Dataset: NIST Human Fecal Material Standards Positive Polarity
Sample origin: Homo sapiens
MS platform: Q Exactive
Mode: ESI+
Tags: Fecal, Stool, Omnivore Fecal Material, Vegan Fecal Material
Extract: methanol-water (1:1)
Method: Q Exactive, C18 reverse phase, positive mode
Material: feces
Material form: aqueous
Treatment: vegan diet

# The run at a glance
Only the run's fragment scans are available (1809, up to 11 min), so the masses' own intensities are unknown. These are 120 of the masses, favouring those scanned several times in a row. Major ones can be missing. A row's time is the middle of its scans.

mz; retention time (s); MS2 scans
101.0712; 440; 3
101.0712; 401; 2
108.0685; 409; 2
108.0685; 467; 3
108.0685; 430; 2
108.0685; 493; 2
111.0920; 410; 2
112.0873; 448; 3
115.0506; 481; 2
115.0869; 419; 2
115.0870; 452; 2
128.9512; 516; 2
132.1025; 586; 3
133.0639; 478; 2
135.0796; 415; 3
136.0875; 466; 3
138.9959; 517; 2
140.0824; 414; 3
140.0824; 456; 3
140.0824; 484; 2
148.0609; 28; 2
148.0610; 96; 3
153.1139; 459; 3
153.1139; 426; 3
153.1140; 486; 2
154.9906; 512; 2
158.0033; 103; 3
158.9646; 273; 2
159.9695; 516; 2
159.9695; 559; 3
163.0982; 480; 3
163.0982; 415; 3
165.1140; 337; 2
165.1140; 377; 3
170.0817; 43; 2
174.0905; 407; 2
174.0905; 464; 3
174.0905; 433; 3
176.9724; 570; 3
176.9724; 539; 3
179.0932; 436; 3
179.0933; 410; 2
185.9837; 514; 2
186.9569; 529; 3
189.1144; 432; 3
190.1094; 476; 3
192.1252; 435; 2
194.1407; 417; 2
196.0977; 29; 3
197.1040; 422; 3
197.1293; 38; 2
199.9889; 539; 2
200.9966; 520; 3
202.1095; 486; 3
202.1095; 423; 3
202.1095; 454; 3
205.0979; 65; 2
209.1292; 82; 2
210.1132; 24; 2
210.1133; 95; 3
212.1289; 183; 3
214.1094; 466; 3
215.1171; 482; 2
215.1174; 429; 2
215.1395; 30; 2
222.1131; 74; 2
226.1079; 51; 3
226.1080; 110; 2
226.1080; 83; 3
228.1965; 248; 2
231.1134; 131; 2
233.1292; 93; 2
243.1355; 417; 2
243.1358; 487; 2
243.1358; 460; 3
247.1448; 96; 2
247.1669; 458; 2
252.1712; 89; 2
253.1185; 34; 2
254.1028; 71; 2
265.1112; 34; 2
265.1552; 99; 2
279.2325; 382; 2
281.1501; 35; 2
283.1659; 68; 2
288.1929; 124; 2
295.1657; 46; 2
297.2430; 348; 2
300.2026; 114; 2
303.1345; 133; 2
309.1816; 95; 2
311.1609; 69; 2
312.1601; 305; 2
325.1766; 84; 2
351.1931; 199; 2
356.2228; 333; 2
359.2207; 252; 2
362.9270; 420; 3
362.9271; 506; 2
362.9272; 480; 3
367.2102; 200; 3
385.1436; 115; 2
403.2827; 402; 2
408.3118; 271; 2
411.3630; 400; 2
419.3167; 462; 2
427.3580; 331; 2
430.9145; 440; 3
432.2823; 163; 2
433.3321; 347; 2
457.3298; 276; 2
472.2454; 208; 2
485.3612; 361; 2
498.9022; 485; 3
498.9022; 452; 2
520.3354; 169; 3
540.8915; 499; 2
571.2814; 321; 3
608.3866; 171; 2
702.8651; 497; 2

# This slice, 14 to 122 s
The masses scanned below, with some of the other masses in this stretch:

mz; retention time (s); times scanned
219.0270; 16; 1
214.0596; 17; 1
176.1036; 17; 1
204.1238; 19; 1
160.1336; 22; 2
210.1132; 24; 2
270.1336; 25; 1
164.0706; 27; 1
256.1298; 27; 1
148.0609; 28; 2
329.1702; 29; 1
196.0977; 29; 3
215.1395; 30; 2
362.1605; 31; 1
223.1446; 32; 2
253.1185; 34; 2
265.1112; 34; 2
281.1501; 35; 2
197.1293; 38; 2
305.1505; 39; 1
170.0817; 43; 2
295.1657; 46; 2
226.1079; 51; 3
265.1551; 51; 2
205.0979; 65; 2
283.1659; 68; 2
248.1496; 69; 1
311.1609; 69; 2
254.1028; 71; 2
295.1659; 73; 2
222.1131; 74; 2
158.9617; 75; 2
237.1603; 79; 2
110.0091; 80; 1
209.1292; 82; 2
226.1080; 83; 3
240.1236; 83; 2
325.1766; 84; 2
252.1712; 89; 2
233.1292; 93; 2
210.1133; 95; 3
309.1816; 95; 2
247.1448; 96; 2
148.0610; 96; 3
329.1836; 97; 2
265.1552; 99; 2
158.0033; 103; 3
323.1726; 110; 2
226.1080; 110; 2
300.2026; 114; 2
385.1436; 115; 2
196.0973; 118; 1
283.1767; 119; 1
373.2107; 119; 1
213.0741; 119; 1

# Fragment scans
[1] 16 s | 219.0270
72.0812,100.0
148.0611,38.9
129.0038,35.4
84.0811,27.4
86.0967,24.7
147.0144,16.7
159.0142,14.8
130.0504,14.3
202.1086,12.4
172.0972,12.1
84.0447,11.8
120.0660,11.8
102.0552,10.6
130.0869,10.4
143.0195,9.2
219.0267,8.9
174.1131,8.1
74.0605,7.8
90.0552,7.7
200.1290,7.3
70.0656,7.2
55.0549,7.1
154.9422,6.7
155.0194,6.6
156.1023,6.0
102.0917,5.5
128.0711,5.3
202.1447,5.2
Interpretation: By mass alone: 130.0504 C5H8NO3+, 102.0552 C4H8NO2+, 90.0552 C3H8NO2+, 84.0447 C4H6NO+, 74.0605 C3H8NO+, 70.0656 C4H8N+. No confident formula. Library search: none.

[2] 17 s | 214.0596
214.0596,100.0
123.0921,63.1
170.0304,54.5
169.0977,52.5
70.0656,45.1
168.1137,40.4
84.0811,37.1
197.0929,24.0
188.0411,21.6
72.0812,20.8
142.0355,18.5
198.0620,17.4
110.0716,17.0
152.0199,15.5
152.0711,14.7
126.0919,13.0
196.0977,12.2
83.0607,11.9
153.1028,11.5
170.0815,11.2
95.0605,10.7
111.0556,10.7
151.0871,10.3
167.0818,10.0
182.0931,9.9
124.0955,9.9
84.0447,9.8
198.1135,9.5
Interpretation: Tentative composition C6H13KN3O3+.

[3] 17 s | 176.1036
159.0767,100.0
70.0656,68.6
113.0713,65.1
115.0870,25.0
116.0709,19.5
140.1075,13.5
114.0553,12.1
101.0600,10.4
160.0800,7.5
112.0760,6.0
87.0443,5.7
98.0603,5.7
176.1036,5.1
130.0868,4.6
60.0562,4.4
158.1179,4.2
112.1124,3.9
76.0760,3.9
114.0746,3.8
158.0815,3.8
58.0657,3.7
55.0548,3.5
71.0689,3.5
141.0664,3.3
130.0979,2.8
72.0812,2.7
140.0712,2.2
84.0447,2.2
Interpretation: Neutral formula C6H13N3O3 ([M+H]+); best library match Citrulline, SMILES N=C(O)NCCCC(N)C(=O)O. Regioisomers cannot be ruled out by MS2. Compound class: Carboxylic acids and derivatives.
Peak assignments: 70.0656 C4H8N+ loss of C2H6N2O3; 113.0713 C5H9N2O+ loss of CH5NO2; 114.0553 C5H8NO2+ loss of CH6N2O; 115.0870 C5H11N2O+ loss of CH3NO2; 116.0709 C5H10NO2+ (*CCCC(N)C(=O)O); 130.0979 C5H12N3O+ loss of CH2O2; 141.0664 C6H9N2O2+ loss of H2O + NH3; 159.0767 C6H11N2O3+ loss of NH3; 176.1036 C6H14N3O3+ precursor

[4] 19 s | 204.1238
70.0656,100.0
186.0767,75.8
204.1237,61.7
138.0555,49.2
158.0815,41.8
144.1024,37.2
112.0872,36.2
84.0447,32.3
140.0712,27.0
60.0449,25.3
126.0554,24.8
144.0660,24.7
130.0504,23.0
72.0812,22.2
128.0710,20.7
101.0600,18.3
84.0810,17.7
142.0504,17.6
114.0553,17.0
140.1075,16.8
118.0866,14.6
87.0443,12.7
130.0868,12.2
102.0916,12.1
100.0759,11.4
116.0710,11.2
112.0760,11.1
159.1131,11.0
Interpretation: The ion is C9H18NO4+. Likely class: Carboxylic acids and derivatives.
Peak assignments: 60.0449 C2H6NO+ loss of C7H12O3; 70.0656 C4H8N+ loss of C5H10O4; 72.0812 C4H10N+ loss of C5H8O4; 84.0447 C4H6NO+ loss of C5H12O3; 84.0810 C5H10N+ loss of C4H8O4; 87.0443 C4H7O2+ loss of C5H11NO2; 100.0759 C5H10NO+ loss of C4H8O3; 101.0600 C5H9O2+ loss of C4H9NO2; 102.0916 C5H12NO+ loss of C4H6O3; 112.0760 C6H10NO+ loss of C3H8O3; 114.0553 C5H8NO2+ loss of C4H10O2; 116.0710 C5H10NO2+ loss of C4H8O2; 118.0866 C5H12NO2+ loss of C4H6O2; 126.0554 C6H8NO2+; 128.0710 C6H10NO2+ loss of C3H8O2; 130.0504 C5H8NO3+ loss of C4H10O; 130.0868 C6H12NO2+ loss of C3H6O2; 138.0555 C7H8NO2+; 140.0712 C7H10NO2+; 140.1075 C8H14NO+ loss of CH2O2 + H2O; 142.0504 C6H8NO3+; 144.0660 C6H10NO3+ loss of C3H8O; 144.1024 C7H14NO2+ loss of C2H4O2; 158.0815 C7H12NO3+ loss of C2H6O; 204.1237 C9H18NO4+ precursor

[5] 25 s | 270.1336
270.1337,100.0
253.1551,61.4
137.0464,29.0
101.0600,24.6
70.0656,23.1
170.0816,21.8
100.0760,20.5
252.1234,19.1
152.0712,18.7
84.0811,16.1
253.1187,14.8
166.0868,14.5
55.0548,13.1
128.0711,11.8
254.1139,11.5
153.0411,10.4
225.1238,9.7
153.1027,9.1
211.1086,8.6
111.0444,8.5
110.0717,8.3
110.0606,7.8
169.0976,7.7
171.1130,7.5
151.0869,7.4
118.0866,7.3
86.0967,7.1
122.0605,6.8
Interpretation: Tentative composition C13H20NO5+. Another ion of the same compound would help confirm this.
Peak assignments: 55.0548 C4H7+; 70.0656 C4H8N+; 84.0811 C5H10N+ loss of C8H10O5; 86.0967 C5H12N+ loss of C8H8O5; 100.0760 C5H10NO+ loss of C8H10O4; 101.0600 C5H9O2+ loss of C8H11NO3; 110.0606 C6H8NO+ loss of C7H12O4; 111.0444 C6H7O2+ loss of C7H13NO3; 118.0866 C5H12NO2+ loss of C8H8O3; 122.0605 C7H8NO+ loss of C6H12O4; 128.0711 C6H10NO2+ loss of C7H10O3; 152.0712 C8H10NO2+ loss of C5H10O3; 166.0868 C9H12NO2+ loss of C4H8O3; 170.0816 C8H12NO3+ loss of C5H8O2; 252.1234 C13H18NO4+ loss of H2O; 270.1337 C13H20NO5+ precursor

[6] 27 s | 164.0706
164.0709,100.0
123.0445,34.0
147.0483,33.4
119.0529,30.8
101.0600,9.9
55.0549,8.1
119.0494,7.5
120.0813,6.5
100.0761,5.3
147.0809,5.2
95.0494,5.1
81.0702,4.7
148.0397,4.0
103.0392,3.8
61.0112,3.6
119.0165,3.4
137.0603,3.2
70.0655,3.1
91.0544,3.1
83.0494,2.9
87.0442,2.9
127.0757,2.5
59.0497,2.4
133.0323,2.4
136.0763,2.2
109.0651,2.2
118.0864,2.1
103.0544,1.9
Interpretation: The ion is C9H10NO2+. May be an in-source fragment.

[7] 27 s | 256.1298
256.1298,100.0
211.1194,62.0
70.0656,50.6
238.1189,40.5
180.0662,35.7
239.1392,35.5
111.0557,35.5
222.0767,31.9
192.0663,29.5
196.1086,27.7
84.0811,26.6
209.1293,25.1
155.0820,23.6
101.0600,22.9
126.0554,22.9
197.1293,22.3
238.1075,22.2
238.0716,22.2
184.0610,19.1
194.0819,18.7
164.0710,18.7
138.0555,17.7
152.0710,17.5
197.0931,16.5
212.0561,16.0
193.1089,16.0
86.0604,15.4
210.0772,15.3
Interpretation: Tentative composition C11H18N3O4+.
Peak assignments: 70.0656 C4H8N+ loss of C7H10N2O4; 84.0811 C5H10N+ loss of C6H8N2O4; 86.0604 C4H8NO+ loss of C7H10N2O3; 101.0600 C5H9O2+ loss of C6H9N3O2; 111.0557 C5H7N2O+ loss of C6H11NO3; 126.0554 C6H8NO2+ loss of C5H10N2O2; 138.0555 C7H8NO2+ loss of C4H10N2O2; 152.0710 C8H10NO2+ loss of C3H8N2O2; 155.0820 C7H11N2O2+ loss of C4H7NO2; 164.0710 C9H10NO2+ loss of C2H8N2O2; 180.0662 C9H10NO3+ loss of C2H8N2O; 184.0610 C8H10NO4+ loss of C3H8N2; 192.0663 C10H10NO3+; 194.0819 C10H12NO3+ loss of CH6N2O; 196.1086 C9H14N3O2+ loss of C2H4O2; 197.0931 C9H13N2O3+ loss of C2H5NO; 197.1293 C10H17N2O2+ loss of CHNO2; 210.0772 C10H12NO4+ loss of CH6N2; 238.1189 C11H16N3O3+ loss of H2O; 256.1298 C11H18N3O4+ precursor

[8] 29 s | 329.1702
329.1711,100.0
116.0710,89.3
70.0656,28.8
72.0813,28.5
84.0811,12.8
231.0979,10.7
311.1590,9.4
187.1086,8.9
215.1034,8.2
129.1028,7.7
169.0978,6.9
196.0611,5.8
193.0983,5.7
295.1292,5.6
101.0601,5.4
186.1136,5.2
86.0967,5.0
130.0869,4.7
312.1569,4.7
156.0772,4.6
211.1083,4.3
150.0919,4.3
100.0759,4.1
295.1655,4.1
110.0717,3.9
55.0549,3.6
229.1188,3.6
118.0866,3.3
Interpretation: Tentative composition C15H25N2O6+.
Peak assignments: 55.0549 C4H7+; 70.0656 C4H8N+; 72.0813 C4H10N+; 84.0811 C5H10N+; 86.0967 C5H12N+; 100.0759 C5H10NO+; 101.0601 C5H9O2+; 116.0710 C5H10NO2+; 129.1028 C6H13N2O+; 130.0869 C6H12NO2+ loss of C9H13NO4; 150.0919 C9H12NO+ loss of C6H13NO5; 169.0978 C8H13N2O2+ loss of C7H12O4; 186.1136 C9H16NO3+ loss of C6H9NO3; 187.1086 C8H15N2O3+ loss of C7H10O3; 193.0983 C10H13N2O2+ loss of C5H12O4; 196.0611 C9H10NO4+ loss of C6H15NO2; 211.1083 C10H15N2O3+ loss of C5H10O3; 215.1034 C9H15N2O4+ loss of C6H10O2; 231.0979 C9H15N2O5+ loss of C6H10O; 295.1292 C14H19N2O5+; 329.1711 C15H25N2O6+ precursor

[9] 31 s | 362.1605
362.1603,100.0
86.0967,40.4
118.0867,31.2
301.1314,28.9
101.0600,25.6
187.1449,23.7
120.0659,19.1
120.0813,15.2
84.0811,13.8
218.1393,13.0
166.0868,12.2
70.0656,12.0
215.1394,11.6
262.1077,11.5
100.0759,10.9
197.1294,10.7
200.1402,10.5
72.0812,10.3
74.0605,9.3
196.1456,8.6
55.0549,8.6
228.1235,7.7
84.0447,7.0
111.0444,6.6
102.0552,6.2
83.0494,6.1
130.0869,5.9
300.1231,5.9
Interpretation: By mass alone: 166.0868 C9H12NO2+, 130.0869 C6H12NO2+, 120.0813 C8H10N+, 120.0659 C4H10NO3+, 118.0867 C5H12NO2+, 111.0444 C6H7O2+, 102.0552 C4H8NO2+, 101.0600 C5H9O2+, 100.0759 C5H10NO+, 86.0967 C5H12N+, 84.0811 C5H10N+, 84.0447 C4H6NO+, 83.0494 C5H7O+, 74.0605 C3H8NO+, 72.0812 C4H10N+, 70.0656 C4H8N+, 55.0549 C4H7+. No confident formula. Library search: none.

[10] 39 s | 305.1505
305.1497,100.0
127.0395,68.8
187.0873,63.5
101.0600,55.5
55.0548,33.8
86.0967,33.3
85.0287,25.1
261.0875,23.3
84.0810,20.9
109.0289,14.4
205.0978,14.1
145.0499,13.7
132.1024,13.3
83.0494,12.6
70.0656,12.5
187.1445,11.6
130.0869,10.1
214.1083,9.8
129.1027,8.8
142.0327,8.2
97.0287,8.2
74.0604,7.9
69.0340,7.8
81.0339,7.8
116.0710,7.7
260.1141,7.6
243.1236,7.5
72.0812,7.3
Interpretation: Candidate ion formulas, none certain: C16H21N2O4+ 0.81. The first would be C16H20N2O4 as [M+H]+. Assuming C16H21N2O4+: assigned ions: 261.0875 C13H13N2O4+, 214.1083 C10H16NO4+, 205.0978 C11H13N2O2+, 187.0873 C11H11N2O+, 145.0499 C6H9O4+, 132.1024 C6H14NO2+, 130.0869 C6H12NO2+, 129.1027 C6H13N2O+, 127.0395 C6H7O3+, 116.0710 C5H10NO2+, 109.0289 C6H5O2+, 101.0600 C5H9O2+, 97.0287 C5H5O2+, 86.0967 C5H12N+, 85.0287 C4H5O2+, 84.0810 C5H10N+, 83.0494 C5H7O+, 81.0339 C5H5O+, 74.0604 C3H8NO+, 72.0812 C4H10N+, 70.0656 C4H8N+, 69.0340 C4H5O+, 55.0548 C4H7+. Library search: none.

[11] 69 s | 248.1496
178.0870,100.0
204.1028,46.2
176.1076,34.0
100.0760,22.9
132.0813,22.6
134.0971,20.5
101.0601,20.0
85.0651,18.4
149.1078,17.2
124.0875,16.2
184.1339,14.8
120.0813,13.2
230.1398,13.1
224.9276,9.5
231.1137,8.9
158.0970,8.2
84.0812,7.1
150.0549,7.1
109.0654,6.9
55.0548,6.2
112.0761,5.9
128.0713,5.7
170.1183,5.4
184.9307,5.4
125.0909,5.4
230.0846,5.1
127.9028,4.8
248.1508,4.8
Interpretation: Tentative composition C11H22NO5+.
Peak assignments: 55.0548 C4H7+ loss of C7H15NO5; 84.0812 C5H10N+ loss of C6H12O5; 85.0651 C5H9O+ loss of C6H13NO4; 100.0760 C5H10NO+ loss of C6H12O4; 101.0601 C5H9O2+ loss of C6H13NO3; 109.0654 C7H9O+; 112.0761 C6H10NO+ loss of C5H12O4; 120.0813 C8H10N+; 128.0713 C6H10NO2+ loss of C5H12O3; 132.0813 C9H10N+; 134.0971 C9H12N+; 150.0549 C8H8NO2+; 158.0970 C11H12N+; 170.1183 C9H16NO2+ loss of C2H6O3; 176.1076 C11H14NO+; 178.0870 C10H12NO2+; 184.1339 C10H18NO2+ loss of CH2O2 + H2O; 230.1398 C11H20NO4+ loss of H2O; 248.1508 C11H22NO5+ precursor

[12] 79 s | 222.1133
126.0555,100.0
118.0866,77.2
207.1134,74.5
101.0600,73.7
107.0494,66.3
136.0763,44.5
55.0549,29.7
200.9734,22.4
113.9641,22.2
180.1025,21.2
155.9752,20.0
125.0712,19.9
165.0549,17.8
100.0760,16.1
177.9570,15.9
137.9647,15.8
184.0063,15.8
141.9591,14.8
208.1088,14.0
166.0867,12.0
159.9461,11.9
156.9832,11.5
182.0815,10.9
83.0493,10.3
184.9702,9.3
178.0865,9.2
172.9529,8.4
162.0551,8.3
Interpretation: Tentative composition C12H16NO3+.
Peak assignments: 55.0549 C4H7+ loss of C8H9NO3; 83.0493 C5H7O+ loss of C7H9NO2; 100.0760 C5H10NO+ loss of C7H6O2; 101.0600 C5H9O2+ loss of C7H7NO; 107.0494 C7H7O+ loss of C5H9NO2; 118.0866 C5H12NO2+ loss of C7H4O; 126.0555 C6H8NO2+ loss of C6H8O; 136.0763 C8H10NO+ loss of C4H6O2; 162.0551 C9H8NO2+ loss of C3H8O; 165.0549 C9H9O3+ loss of C3H7N; 166.0867 C9H12NO2+ loss of C3H4O; 178.0865 C10H12NO2+ loss of C2H4O; 180.1025 C10H14NO2+ loss of C2H2O; 182.0815 C9H12NO3+ loss of C3H4

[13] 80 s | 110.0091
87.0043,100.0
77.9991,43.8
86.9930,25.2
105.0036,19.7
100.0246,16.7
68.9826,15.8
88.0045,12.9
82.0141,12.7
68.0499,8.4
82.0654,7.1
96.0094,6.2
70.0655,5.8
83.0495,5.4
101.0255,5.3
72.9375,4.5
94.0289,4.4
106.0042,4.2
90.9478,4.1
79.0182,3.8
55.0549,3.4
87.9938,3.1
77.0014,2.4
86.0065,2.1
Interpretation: Reads as magnesium adduct ion (MgC3H4NO2+).

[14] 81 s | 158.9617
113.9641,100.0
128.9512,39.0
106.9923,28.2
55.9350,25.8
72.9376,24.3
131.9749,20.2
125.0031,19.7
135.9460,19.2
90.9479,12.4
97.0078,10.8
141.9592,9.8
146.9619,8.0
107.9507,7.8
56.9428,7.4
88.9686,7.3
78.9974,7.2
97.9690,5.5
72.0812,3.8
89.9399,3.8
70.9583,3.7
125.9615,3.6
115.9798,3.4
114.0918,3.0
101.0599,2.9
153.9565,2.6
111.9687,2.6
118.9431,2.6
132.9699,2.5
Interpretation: Reads as salt cluster ion.

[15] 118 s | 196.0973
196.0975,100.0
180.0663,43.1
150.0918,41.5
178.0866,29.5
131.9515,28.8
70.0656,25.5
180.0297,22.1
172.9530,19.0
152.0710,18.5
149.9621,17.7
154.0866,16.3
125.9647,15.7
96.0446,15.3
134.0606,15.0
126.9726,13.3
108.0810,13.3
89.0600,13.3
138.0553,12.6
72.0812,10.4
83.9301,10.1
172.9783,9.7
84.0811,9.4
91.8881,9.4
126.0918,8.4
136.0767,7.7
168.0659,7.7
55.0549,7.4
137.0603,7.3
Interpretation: The ion is C10H14NO3+.
Peak assignments: 55.0549 C4H7+ loss of C6H7NO3; 70.0656 C4H8N+ loss of C6H6O3; 72.0812 C4H10N+ loss of C6H4O3; 84.0811 C5H10N+ loss of C5H4O3; 89.0600 C4H9O2+ loss of C6H5NO; 96.0446 C5H6NO+ loss of C5H8O2; 108.0810 C7H10N+ loss of C3H4O3; 126.0918 C7H12NO+ loss of C3H2O2; 134.0606 C8H8NO+ loss of C2H6O2; 136.0767 C8H10NO+ loss of C2H4O2; 137.0603 C8H9O2+ loss of C2H5NO; 138.0553 C7H8NO2+ loss of C3H6O; 150.0918 C9H12NO+ loss of CH2O2; 152.0710 C8H10NO2+ loss of C2H4O; 154.0866 C8H12NO2+ loss of C2H2O; 168.0659 C8H10NO3+ loss of C2H4; 178.0866 C10H12NO2+ loss of H2O; 180.0663 C9H10NO3+ loss of CH4; 196.0975 C10H14NO3+ precursor

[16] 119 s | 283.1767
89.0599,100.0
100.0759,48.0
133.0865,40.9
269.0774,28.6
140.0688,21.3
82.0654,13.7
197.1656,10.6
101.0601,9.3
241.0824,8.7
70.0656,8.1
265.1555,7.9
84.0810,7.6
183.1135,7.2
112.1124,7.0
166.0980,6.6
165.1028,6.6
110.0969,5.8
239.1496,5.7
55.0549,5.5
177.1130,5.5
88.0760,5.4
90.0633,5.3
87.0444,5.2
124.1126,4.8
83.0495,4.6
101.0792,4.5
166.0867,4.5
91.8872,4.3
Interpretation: Tentative composition C12H27O7+. A better scan would help confirm this.
Ranked candidates for C12H26O7 [M+H]+: Hexaethylene glycol, OCCOCCOCCOCCOCCOCCO (0.42); other (0.58)
Peak assignments: 55.0549 C4H7+; 83.0495 C5H7O+; 87.0444 C4H7O2+; 89.0599 C4H9O2+ loss of C8H18O5; 101.0601 C5H9O2+; 133.0865 C6H13O3+ loss of C6H14O4; 177.1130 C8H17O4+ loss of C4H10O3; 239.1496 C10H23O6+ loss of C2H4O

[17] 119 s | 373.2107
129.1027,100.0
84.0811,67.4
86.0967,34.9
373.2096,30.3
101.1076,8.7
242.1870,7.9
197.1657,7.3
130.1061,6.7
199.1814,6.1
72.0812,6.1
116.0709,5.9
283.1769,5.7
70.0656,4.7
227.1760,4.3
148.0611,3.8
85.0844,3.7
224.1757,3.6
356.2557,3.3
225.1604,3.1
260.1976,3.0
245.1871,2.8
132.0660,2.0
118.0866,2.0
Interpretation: By mass alone: 129.1027 C6H13N2O+, 116.0709 C5H10NO2+, 101.1076 C5H13N2+, 86.0967 C5H12N+, 84.0811 C5H10N+, 72.0812 C4H10N+. Candidate ion formulas, none certain: C14H34N2O7P+ 0.10. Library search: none.

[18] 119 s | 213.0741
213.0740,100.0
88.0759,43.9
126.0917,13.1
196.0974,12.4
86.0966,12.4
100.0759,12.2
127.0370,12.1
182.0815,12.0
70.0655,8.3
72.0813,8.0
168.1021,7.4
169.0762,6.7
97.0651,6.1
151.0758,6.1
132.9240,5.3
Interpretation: By mass alone: 97.0651 C6H9O+, 70.0655 C4H8N+. No confident formula. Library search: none.

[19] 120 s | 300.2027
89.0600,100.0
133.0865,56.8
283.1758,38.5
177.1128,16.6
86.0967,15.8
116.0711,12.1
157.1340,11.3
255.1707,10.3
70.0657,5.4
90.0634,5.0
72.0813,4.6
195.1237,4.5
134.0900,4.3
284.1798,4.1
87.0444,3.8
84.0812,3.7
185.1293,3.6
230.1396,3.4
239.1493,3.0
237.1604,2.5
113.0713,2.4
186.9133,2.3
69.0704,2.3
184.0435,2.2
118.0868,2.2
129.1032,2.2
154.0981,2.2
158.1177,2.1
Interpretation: Hexaethylene glycol, OCCOCCOCCOCCOCCOCCO; C12H26O7, [M+NH4]+. No standard was run. Likely class: Organooxygen compounds.
Ranked candidates for C12H26O7 [M+NH4]+: Hexaethylene glycol, OCCOCCOCCOCCOCCOCCO (0.95); other (0.05)
Peak assignments: 89.0600 C4H9O2+ (*CCOCCO); 133.0865 C6H13O3+ (*CCOCCOCCO); 195.1237 C8H19O5+ (*OCCOCCOCCOCCO); 283.1758 C12H27O7+ loss of NH3

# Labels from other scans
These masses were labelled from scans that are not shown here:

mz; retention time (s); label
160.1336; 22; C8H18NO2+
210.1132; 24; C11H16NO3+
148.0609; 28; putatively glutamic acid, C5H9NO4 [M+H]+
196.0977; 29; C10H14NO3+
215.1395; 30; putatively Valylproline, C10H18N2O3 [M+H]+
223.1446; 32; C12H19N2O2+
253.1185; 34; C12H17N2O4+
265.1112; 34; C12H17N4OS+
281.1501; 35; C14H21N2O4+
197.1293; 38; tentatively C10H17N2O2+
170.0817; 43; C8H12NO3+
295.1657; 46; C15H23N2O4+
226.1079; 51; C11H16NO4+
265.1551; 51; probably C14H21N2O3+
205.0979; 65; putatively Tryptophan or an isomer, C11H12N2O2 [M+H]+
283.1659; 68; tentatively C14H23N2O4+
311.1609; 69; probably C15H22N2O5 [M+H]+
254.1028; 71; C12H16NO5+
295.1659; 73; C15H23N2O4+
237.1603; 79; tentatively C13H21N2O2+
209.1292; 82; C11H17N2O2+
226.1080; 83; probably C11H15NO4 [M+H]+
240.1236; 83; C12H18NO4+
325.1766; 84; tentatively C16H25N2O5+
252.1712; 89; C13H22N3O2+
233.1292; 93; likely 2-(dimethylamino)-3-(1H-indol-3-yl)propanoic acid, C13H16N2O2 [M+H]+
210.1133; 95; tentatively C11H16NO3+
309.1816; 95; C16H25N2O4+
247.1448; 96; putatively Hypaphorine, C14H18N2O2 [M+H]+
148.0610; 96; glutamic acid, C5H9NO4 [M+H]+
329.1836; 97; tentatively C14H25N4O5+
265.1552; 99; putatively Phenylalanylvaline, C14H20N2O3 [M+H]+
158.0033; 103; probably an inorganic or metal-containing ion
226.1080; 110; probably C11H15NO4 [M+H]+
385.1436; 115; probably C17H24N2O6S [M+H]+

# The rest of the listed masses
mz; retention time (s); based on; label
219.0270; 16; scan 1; unknown
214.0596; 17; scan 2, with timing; probably [M+K]+ of the molecule that gives 176.1036 (putatively Citrulline)
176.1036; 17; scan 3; putatively Citrulline, C6H13N3O3 [M+H]+
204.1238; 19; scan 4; C9H18NO4+
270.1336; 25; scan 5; tentatively C13H20NO5+
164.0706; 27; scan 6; probably C9H10NO2+
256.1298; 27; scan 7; tentatively C11H18N3O4+
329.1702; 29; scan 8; tentatively C15H25N2O6+
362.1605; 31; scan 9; unknown
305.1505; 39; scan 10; unknown
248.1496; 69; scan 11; tentatively C11H22NO5+
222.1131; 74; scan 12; tentatively C12H16NO3+
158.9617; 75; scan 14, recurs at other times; probably a salt cluster ion (perhaps background, or a peak's tail)
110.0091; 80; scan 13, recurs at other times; probably a magnesium adduct ion (perhaps background, or a peak's tail)
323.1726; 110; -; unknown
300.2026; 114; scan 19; Hexaethylene glycol, C12H26O7 [M+NH4]+, usually a lab contaminant
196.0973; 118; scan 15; C10H14NO3+
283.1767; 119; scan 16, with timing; probably [M+H]+ of the molecule that gives 300.2026 (Hexaethylene glycol), usually a lab contaminant
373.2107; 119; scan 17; unknown
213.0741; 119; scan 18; unknown

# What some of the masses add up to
- At 17 s, 2 masses probably come from one molecule, putatively Citrulline (C6H13N3O3): 176.1036 [M+H]+ and 214.0596 [M+K]+.
- At 114 s, 2 masses probably come from one molecule, Hexaethylene glycol (C12H26O7), usually a lab contaminant: 300.2026 [M+NH4]+ and 283.1767 [M+H]+.